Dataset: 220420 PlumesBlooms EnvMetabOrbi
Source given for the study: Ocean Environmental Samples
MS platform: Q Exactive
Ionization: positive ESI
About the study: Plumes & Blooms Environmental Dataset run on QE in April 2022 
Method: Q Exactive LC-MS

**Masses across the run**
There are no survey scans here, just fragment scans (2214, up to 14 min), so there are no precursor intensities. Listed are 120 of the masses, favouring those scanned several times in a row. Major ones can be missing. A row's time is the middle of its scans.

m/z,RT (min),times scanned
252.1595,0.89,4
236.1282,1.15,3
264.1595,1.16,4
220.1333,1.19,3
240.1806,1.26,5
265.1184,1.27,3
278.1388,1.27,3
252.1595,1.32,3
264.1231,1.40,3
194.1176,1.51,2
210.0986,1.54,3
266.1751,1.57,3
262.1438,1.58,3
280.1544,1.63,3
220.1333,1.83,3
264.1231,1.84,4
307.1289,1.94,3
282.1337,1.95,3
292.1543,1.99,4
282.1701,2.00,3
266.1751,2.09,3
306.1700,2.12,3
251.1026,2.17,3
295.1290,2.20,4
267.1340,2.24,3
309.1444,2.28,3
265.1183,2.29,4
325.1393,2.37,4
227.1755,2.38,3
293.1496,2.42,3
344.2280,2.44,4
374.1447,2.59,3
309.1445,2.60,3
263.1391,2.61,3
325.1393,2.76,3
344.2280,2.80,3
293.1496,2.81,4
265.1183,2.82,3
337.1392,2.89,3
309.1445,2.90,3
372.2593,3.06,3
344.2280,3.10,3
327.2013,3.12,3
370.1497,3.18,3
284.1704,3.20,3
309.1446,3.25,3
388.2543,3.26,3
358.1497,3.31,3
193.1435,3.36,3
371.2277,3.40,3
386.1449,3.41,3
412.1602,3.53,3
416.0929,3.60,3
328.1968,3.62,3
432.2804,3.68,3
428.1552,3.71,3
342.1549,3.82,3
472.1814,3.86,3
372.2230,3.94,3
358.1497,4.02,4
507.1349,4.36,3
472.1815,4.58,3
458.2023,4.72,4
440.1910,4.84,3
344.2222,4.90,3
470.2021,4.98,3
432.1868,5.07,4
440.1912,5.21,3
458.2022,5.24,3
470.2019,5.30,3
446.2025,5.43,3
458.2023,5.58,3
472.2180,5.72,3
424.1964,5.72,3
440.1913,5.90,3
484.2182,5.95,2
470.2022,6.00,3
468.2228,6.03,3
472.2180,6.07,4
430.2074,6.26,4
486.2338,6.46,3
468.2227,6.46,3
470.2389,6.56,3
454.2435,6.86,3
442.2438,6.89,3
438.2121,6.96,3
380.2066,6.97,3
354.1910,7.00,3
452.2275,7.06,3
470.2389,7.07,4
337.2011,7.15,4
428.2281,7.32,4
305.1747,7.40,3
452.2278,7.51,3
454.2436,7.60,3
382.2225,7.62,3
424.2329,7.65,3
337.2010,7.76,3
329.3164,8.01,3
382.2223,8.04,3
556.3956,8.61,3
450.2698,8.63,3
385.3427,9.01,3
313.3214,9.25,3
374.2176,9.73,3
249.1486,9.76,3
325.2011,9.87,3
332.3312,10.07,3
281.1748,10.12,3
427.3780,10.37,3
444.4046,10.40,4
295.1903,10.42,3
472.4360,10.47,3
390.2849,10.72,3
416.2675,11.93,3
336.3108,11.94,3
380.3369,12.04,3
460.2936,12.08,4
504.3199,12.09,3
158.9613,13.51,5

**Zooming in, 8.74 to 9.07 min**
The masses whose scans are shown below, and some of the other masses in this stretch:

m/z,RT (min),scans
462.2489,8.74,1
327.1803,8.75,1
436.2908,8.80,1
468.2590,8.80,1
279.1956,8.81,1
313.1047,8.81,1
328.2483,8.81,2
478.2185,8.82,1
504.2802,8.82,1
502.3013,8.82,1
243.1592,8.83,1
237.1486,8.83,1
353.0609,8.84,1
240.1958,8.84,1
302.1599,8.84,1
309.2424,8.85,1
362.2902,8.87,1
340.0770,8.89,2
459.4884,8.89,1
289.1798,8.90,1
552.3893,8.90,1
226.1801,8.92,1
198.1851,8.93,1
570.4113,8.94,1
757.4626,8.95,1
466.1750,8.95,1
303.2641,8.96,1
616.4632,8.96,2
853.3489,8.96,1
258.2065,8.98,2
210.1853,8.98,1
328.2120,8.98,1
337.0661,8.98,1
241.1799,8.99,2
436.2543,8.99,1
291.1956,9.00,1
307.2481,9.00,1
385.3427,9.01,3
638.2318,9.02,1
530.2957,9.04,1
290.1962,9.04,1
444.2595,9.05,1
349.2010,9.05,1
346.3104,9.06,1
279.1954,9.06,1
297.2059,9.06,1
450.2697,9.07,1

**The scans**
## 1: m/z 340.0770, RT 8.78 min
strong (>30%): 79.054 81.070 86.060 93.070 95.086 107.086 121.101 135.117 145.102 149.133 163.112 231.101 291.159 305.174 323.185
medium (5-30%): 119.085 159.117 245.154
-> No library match. Tentative formulas, best first: C16H19ClNO3S+, score 0.20. Low-mass fragments fit 135.117 C10H15+, 121.101 C9H13+, 119.085 C9H11+, 107.086 C8H11+, 95.086 C7H11+, 93.070 C7H9+, 86.060 C4H8NO+, 81.070 C6H9+, 79.054 C6H7+.

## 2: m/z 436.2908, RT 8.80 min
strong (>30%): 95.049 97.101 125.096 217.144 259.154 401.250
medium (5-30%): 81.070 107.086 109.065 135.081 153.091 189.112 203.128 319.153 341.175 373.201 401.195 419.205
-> Likely formula C21H38O8 ([M+NH4]+, ion C21H42NO8+). Estimated probability 0.93.
Peak assignments: 81.070 C6H9+; 95.049 C6H7O+; 97.101 C7H13+; 107.086 C8H11+; 109.065 C7H9O+; 125.096 C8H13O+; 135.081 C9H11O+; 153.091 C9H13O2+; 189.112 C9H17O4+; 203.128 C10H19O4+; 217.144 C11H21O4+; 259.154 C13H23O5+

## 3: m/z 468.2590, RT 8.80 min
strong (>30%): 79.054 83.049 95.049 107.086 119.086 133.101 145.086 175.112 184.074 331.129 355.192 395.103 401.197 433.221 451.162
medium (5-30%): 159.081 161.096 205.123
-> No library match. No confident formula. Mass differences fit H2O + NH3 to 433.221. Low-mass fragments fit 145.086 C7H13O3+, 133.101 C10H13+, 119.086 C9H11+, 107.086 C8H11+, 95.049 C6H7O+, 83.049 C5H7O+, 79.054 C6H7+.

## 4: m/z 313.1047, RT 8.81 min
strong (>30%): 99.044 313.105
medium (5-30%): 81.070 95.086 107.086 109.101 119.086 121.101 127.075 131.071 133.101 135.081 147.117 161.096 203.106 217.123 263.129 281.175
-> Tentative composition C16H18NaO5+. This ion alone may not settle the call. Estimated probability 0.76.
Peak assignments: 81.070 C6H9+; 95.086 C7H11+; 99.044 C5H7O2+; 107.086 C8H11+; 109.101 C8H13+; 119.086 C9H11+; 121.101 C9H13+; 127.075 C7H11O2+; 131.071 C6H11O3+; 133.101 C10H13+; 135.081 C9H11O+; 147.117 C11H15+; 161.096 C11H13O+; 203.106 C13H15O2+; 217.123 C14H17O2+ (C2HNaO3 lost); 313.105 C16H18NaO5+ precursor

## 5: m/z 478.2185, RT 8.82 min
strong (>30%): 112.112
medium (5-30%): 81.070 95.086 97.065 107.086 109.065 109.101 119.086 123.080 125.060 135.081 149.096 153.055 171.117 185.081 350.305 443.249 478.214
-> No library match. Tentative formulas, best first: C23H32N3O8+, score 0.36. Low-mass fragments fit 171.117 C13H15+, 153.055 C8H9O3+, 149.096 C10H13O+, 135.081 C9H11O+, 125.060 C7H9O2+, 123.080 C8H11O+, 119.086 C9H11+, 112.112 C7H14N+, 109.101 C8H13+, 109.065 C7H9O+, 107.086 C8H11+, 97.065 C6H9O+, 95.086 C7H11+, 81.070 C6H9+.

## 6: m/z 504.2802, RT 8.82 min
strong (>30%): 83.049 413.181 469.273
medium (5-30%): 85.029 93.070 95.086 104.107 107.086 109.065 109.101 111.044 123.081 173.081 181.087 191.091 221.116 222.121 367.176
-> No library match. No confident formula. Low-mass fragments fit 173.081 C8H13O4+, 123.081 C8H11O+, 111.044 C6H7O2+, 109.101 C8H13+, 109.065 C7H9O+, 107.086 C8H11+, 104.107 C5H14NO+, 95.086 C7H11+, 93.070 C7H9+, 85.029 C4H5O2+, 83.049 C5H7O+. Commonly read as 104.107 (choline), though other structures fit.

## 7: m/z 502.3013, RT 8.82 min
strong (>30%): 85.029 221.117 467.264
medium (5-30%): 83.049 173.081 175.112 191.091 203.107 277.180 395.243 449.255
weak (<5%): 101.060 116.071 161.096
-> Likely formula C25H40O9 ([M+NH4]+, ion C25H44NO9+). Estimated probability 0.90.
Peak assignments: 83.049 C5H7O+; 85.029 C4H5O2+; 161.096 C11H13O+; 173.081 C8H13O4+; 175.112 C12H15O+; 191.091 C8H15O5+; 203.107 C13H15O2+; 221.117 C13H17O3+; 277.180 C17H25O3+; 395.243 C22H35O6+; 467.264 C25H39O8+ (H2O + NH3 lost)

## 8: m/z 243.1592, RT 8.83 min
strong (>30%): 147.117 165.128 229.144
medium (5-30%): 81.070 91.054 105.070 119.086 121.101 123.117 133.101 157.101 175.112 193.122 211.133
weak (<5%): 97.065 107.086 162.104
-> Tentatively the lipid FA 12:2;O2 methyl ester (C13H22O4, [M+H]+). Estimated probability 0.55.
Peak assignments: 81.070 C6H9+; 91.054 C7H7+; 97.065 C6H9O+; 105.070 C8H9+; 107.086 C8H11+; 119.086 C9H11+; 121.101 C9H13+; 123.117 C9H15+; 133.101 C10H13+; 147.117 C11H15+; 157.101 C12H13+; 165.128 C11H17O+ (C2H6O3 lost); 175.112 C12H15O+; 193.122 C12H17O2+; 211.133 C12H19O3+ (CH4O lost); 229.144 C12H21O4+ (CH2 lost)

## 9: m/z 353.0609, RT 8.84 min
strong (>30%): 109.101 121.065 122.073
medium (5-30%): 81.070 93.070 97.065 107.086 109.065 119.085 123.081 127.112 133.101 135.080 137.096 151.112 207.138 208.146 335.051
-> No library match. Tentative formulas, best first: C10H19NaO10P+, score 0.52; C14H18BrN4O2+, score 0.11. Top candidate: [M+Na]+ of C10H19O10P. Under C10H19NaO10P+: peaks explained: 335.051 C10H17NaO9P+, 137.096 C9H13O+, 135.080 C9H11O+, 133.101 C10H13+, 127.112 C8H15O+, 123.081 C8H11O+, 121.065 C8H9O+, 119.085 C9H11+, 109.101 C8H13+, 109.065 C7H9O+, 107.086 C8H11+, 97.065 C6H9O+, 93.070 C7H9+, 81.070 C6H9+. Mass differences fit H2O to 335.051.

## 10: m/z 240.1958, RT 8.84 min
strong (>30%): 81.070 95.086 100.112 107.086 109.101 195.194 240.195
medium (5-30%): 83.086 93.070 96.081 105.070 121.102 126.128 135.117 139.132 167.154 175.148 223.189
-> The ion is C14H26NO2+. Estimated probability 0.99.
Peak assignments: 81.070 C6H9+; 83.086 C6H11+; 93.070 C7H9+; 95.086 C7H11+; 96.081 C6H10N+; 100.112 C6H14N+; 105.070 C8H9+; 107.086 C8H11+; 109.101 C8H13+; 121.102 C9H13+; 126.128 C8H16N+; 135.117 C10H15+; 175.148 C13H19+; 240.195 C14H26NO2+ precursor

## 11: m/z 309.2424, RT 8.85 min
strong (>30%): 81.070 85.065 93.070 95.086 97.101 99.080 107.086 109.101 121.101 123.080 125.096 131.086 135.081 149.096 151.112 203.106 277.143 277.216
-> Likely formula C19H32O3 ([M+H]+, ion C19H33O3+). Estimated probability 0.90.
Peak assignments: 81.070 C6H9+; 85.065 C5H9O+; 93.070 C7H9+; 95.086 C7H11+; 97.101 C7H13+; 99.080 C6H11O+; 107.086 C8H11+; 109.101 C8H13+; 121.101 C9H13+; 123.080 C8H11O+; 125.096 C8H13O+; 131.086 C10H11+; 135.081 C9H11O+; 149.096 C10H13O+; 151.112 C10H15O+; 277.216 C18H29O2+ (CH4O lost)

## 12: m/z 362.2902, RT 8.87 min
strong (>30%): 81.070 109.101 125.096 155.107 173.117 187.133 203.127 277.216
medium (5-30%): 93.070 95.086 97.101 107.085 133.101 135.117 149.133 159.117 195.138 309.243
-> Probably FA 19:1;O3, C19H36O5, as [M+NH4]+. Estimated probability 0.78.
Peak assignments: 81.070 C6H9+; 93.070 C7H9+; 95.086 C7H11+; 97.101 C7H13+; 107.085 C8H11+; 109.101 C8H13+; 125.096 C8H13O+; 133.101 C10H13+; 135.117 C10H15+; 149.133 C11H17+; 155.107 C9H15O2+; 159.117 C12H15+; 173.117 C9H17O3+; 187.133 C10H19O3+; 195.138 C12H19O2+; 203.127 C10H19O4+; 277.216 C18H29O2+; 309.243 C19H33O3+ (2 H2O + NH3 lost)

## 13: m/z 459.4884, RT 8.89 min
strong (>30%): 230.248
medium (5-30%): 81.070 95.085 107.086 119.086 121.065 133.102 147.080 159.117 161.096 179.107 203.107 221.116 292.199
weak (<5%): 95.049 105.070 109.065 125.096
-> Tentative composition C28H63N2O2+. Estimated probability 0.78.
Peak assignments: 81.070 C6H9+; 95.085 C7H11+; 107.086 C8H11+; 125.096 C8H13O+; 230.248 C14H32NO+

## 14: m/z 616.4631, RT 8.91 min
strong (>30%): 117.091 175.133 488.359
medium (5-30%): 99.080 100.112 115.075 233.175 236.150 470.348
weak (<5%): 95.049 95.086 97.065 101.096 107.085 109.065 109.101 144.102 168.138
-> [M+NH4]+ of C30H62O11; probably PPG (10), CC(O)COC(C)COC(C)COC(C)COC(C)COC(C)COC(C)COC(C)COC(C)COC(C)CO or a near isomer. Estimated probability 0.82.
Chance of each structure for C30H62O11 [M+NH4]+: PPG (10), CC(O)COC(C)COC(C)COC(C)COC(C)COC(C)COC(C)COC(C)COC(C)COC(C)CO (0.38); other (0.62)
Peak assignments: 99.080 C6H11O+; 101.096 C6H13O+; 115.075 C6H11O2+; 117.091 C6H13O2+; 175.133 C9H19O3+; 233.175 C12H25O4+; 236.150 C10H22NO5+

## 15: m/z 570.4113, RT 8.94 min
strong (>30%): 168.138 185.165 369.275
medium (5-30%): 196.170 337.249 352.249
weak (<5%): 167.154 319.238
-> Tentative composition C30H56N3O7+. Estimated probability 0.59.
Peak assignments: 168.138 C10H18NO+; 185.165 C10H21N2O+; 196.170 C12H22NO+; 319.238 C19H31N2O2+; 337.249 C19H33N2O3+; 352.249 C20H34NO4+; 369.275 C20H37N2O4+

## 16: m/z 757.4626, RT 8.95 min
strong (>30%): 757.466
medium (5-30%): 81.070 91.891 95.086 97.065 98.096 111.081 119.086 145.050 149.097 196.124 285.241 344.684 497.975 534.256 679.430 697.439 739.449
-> Tentative composition C42H65N2O10+. This scan alone may not settle the call.

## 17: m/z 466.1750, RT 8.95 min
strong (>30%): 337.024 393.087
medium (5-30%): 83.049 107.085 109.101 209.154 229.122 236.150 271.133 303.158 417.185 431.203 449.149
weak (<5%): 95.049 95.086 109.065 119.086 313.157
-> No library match. Tentative formulas, best first: C28H24N3O4+, score 0.30. Mass differences fit NH3 to 449.149. Low-mass fragments fit 109.101 C8H13+, 107.085 C8H11+, 83.049 C5H7O+.

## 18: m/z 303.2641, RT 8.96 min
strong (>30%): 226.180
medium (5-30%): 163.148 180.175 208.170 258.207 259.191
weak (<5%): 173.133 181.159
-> Tentative composition C16H35N2O3+. Estimated probability 0.60.
Peak assignments: 163.148 C12H19+; 208.170 C13H22NO+; 226.180 C13H24NO2+; 258.207 C14H28NO3+ (C2H7N lost)

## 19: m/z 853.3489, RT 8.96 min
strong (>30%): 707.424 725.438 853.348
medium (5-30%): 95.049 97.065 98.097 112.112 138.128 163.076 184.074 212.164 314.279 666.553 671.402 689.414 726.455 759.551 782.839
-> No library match. No confident formula. Low-mass fragments fit 138.128 C9H16N+, 112.112 C7H14N+, 98.097 C6H12N+, 97.065 C6H9O+, 95.049 C6H7O+.

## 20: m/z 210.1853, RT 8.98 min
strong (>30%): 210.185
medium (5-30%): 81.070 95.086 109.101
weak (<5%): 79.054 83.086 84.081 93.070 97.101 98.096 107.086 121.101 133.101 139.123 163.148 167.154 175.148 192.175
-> The ion is C13H24NO+. Estimated probability 1.00.
Peak assignments: 79.054 C6H7+; 81.070 C6H9+; 83.086 C6H11+; 84.081 C5H10N+; 93.070 C7H9+; 95.086 C7H11+; 97.101 C7H13+; 98.096 C6H12N+; 107.086 C8H11+; 109.101 C8H13+; 121.101 C9H13+ (C4H11NO lost); 133.101 C10H13+; 163.148 C12H19+ (CH5NO lost); 175.148 C13H19+ (H2O + NH3 lost); 192.175 C13H22N+ (H2O lost); 210.185 C13H24NO+ precursor

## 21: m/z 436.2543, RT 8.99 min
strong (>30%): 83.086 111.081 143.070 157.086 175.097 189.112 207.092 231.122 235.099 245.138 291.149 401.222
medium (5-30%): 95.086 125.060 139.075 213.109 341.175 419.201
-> The ion is C20H38NO9+. This scan alone may not settle the call. Estimated probability 0.92.
Peak assignments: 83.086 C6H11+; 95.086 C7H11+; 111.081 C7H11O+; 125.060 C7H9O2+; 139.075 C8H11O2+; 143.070 C7H11O3+; 157.086 C8H13O3+; 175.097 C8H15O4+; 189.112 C9H17O4+; 231.122 C11H19O5+; 235.099 C16H13NO+•; 245.138 C12H21O5+

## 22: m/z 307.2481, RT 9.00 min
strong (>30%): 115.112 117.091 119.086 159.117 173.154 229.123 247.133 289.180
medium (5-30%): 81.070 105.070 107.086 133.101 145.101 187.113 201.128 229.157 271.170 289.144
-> Likely formula C16H34O5 ([M+H]+, ion C16H35O5+).

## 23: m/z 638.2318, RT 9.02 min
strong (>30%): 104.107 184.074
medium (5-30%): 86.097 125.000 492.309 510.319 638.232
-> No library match. No confident formula. Low-mass fragments fit 104.107 C5H14NO+, 86.097 C5H12N+. Commonly read as 104.107 (choline), though other structures fit.

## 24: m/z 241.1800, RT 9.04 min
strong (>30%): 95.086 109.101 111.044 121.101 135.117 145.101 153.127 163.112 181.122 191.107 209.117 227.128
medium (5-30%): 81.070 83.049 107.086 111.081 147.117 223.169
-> The ion is C14H25O3+. Estimated probability 0.99.
Peak assignments: 81.070 C6H9+; 83.049 C5H7O+; 95.086 C7H11+; 107.086 C8H11+; 109.101 C8H13+; 111.044 C6H7O2+; 111.081 C7H11O+; 121.101 C9H13+; 135.117 C10H15+; 145.101 C11H13+; 147.117 C11H15+; 153.127 C10H17O+ (C4H8O2 lost); 163.112 C11H15O+; 181.122 C11H17O2+ (C3H8O lost); 223.169 C14H23O2+ (H2O lost)

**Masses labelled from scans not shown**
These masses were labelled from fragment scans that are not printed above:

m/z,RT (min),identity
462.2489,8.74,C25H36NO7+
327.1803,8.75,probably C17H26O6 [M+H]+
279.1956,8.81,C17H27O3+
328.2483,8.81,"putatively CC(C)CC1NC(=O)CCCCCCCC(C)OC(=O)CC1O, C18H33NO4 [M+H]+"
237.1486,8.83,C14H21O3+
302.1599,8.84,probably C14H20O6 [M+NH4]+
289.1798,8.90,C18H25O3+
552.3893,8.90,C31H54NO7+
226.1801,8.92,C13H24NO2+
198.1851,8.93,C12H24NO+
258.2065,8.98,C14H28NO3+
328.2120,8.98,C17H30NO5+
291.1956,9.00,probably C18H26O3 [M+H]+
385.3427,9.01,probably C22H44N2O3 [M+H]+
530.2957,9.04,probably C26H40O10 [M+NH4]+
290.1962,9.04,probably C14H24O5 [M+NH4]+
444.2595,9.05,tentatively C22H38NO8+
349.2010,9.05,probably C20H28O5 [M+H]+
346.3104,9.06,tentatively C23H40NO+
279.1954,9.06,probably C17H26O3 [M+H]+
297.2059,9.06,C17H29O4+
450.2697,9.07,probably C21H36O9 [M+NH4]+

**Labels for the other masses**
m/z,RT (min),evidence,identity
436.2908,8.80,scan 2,probably C21H38O8 [M+NH4]+
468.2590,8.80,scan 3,unassigned
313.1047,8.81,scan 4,tentatively C16H18NaO5+
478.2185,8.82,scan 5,unassigned
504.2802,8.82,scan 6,unassigned
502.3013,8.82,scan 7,probably C25H40O9 [M+NH4]+
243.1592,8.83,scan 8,"tentatively FA 12:2;O2 methyl ester, C13H22O4 [M+H]+"
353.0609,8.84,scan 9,unassigned
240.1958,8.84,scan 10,C14H26NO2+
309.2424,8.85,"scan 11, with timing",probably [M+H-2H2O]+ of the molecule that gives 362.2902 (likely FA 19:1;O3)
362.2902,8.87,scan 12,"likely FA 19:1;O3, C19H36O5 [M+NH4]+"
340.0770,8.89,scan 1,unassigned
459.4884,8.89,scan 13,tentatively C28H63N2O2+
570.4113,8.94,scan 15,tentatively C30H56N3O7+
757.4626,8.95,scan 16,tentatively C42H65N2O10+
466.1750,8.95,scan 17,unassigned
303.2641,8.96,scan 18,tentatively C16H35N2O3+
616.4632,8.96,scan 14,"likely PPG (10) or an isomer, C30H62O11 [M+NH4]+, usually a lab contaminant"
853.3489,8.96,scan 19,unassigned
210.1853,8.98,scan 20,C13H24NO+
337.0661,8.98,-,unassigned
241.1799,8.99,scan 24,C14H25O3+
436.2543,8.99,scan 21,probably C20H38NO9+
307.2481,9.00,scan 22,probably C16H34O5 [M+H]+
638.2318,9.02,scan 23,unassigned

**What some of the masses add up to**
- At 8.87 min, 2 masses probably come from one molecule, likely FA 19:1;O3 (C19H36O5): 362.2902 [M+NH4]+ and 309.2424 [M+H-2H2O]+.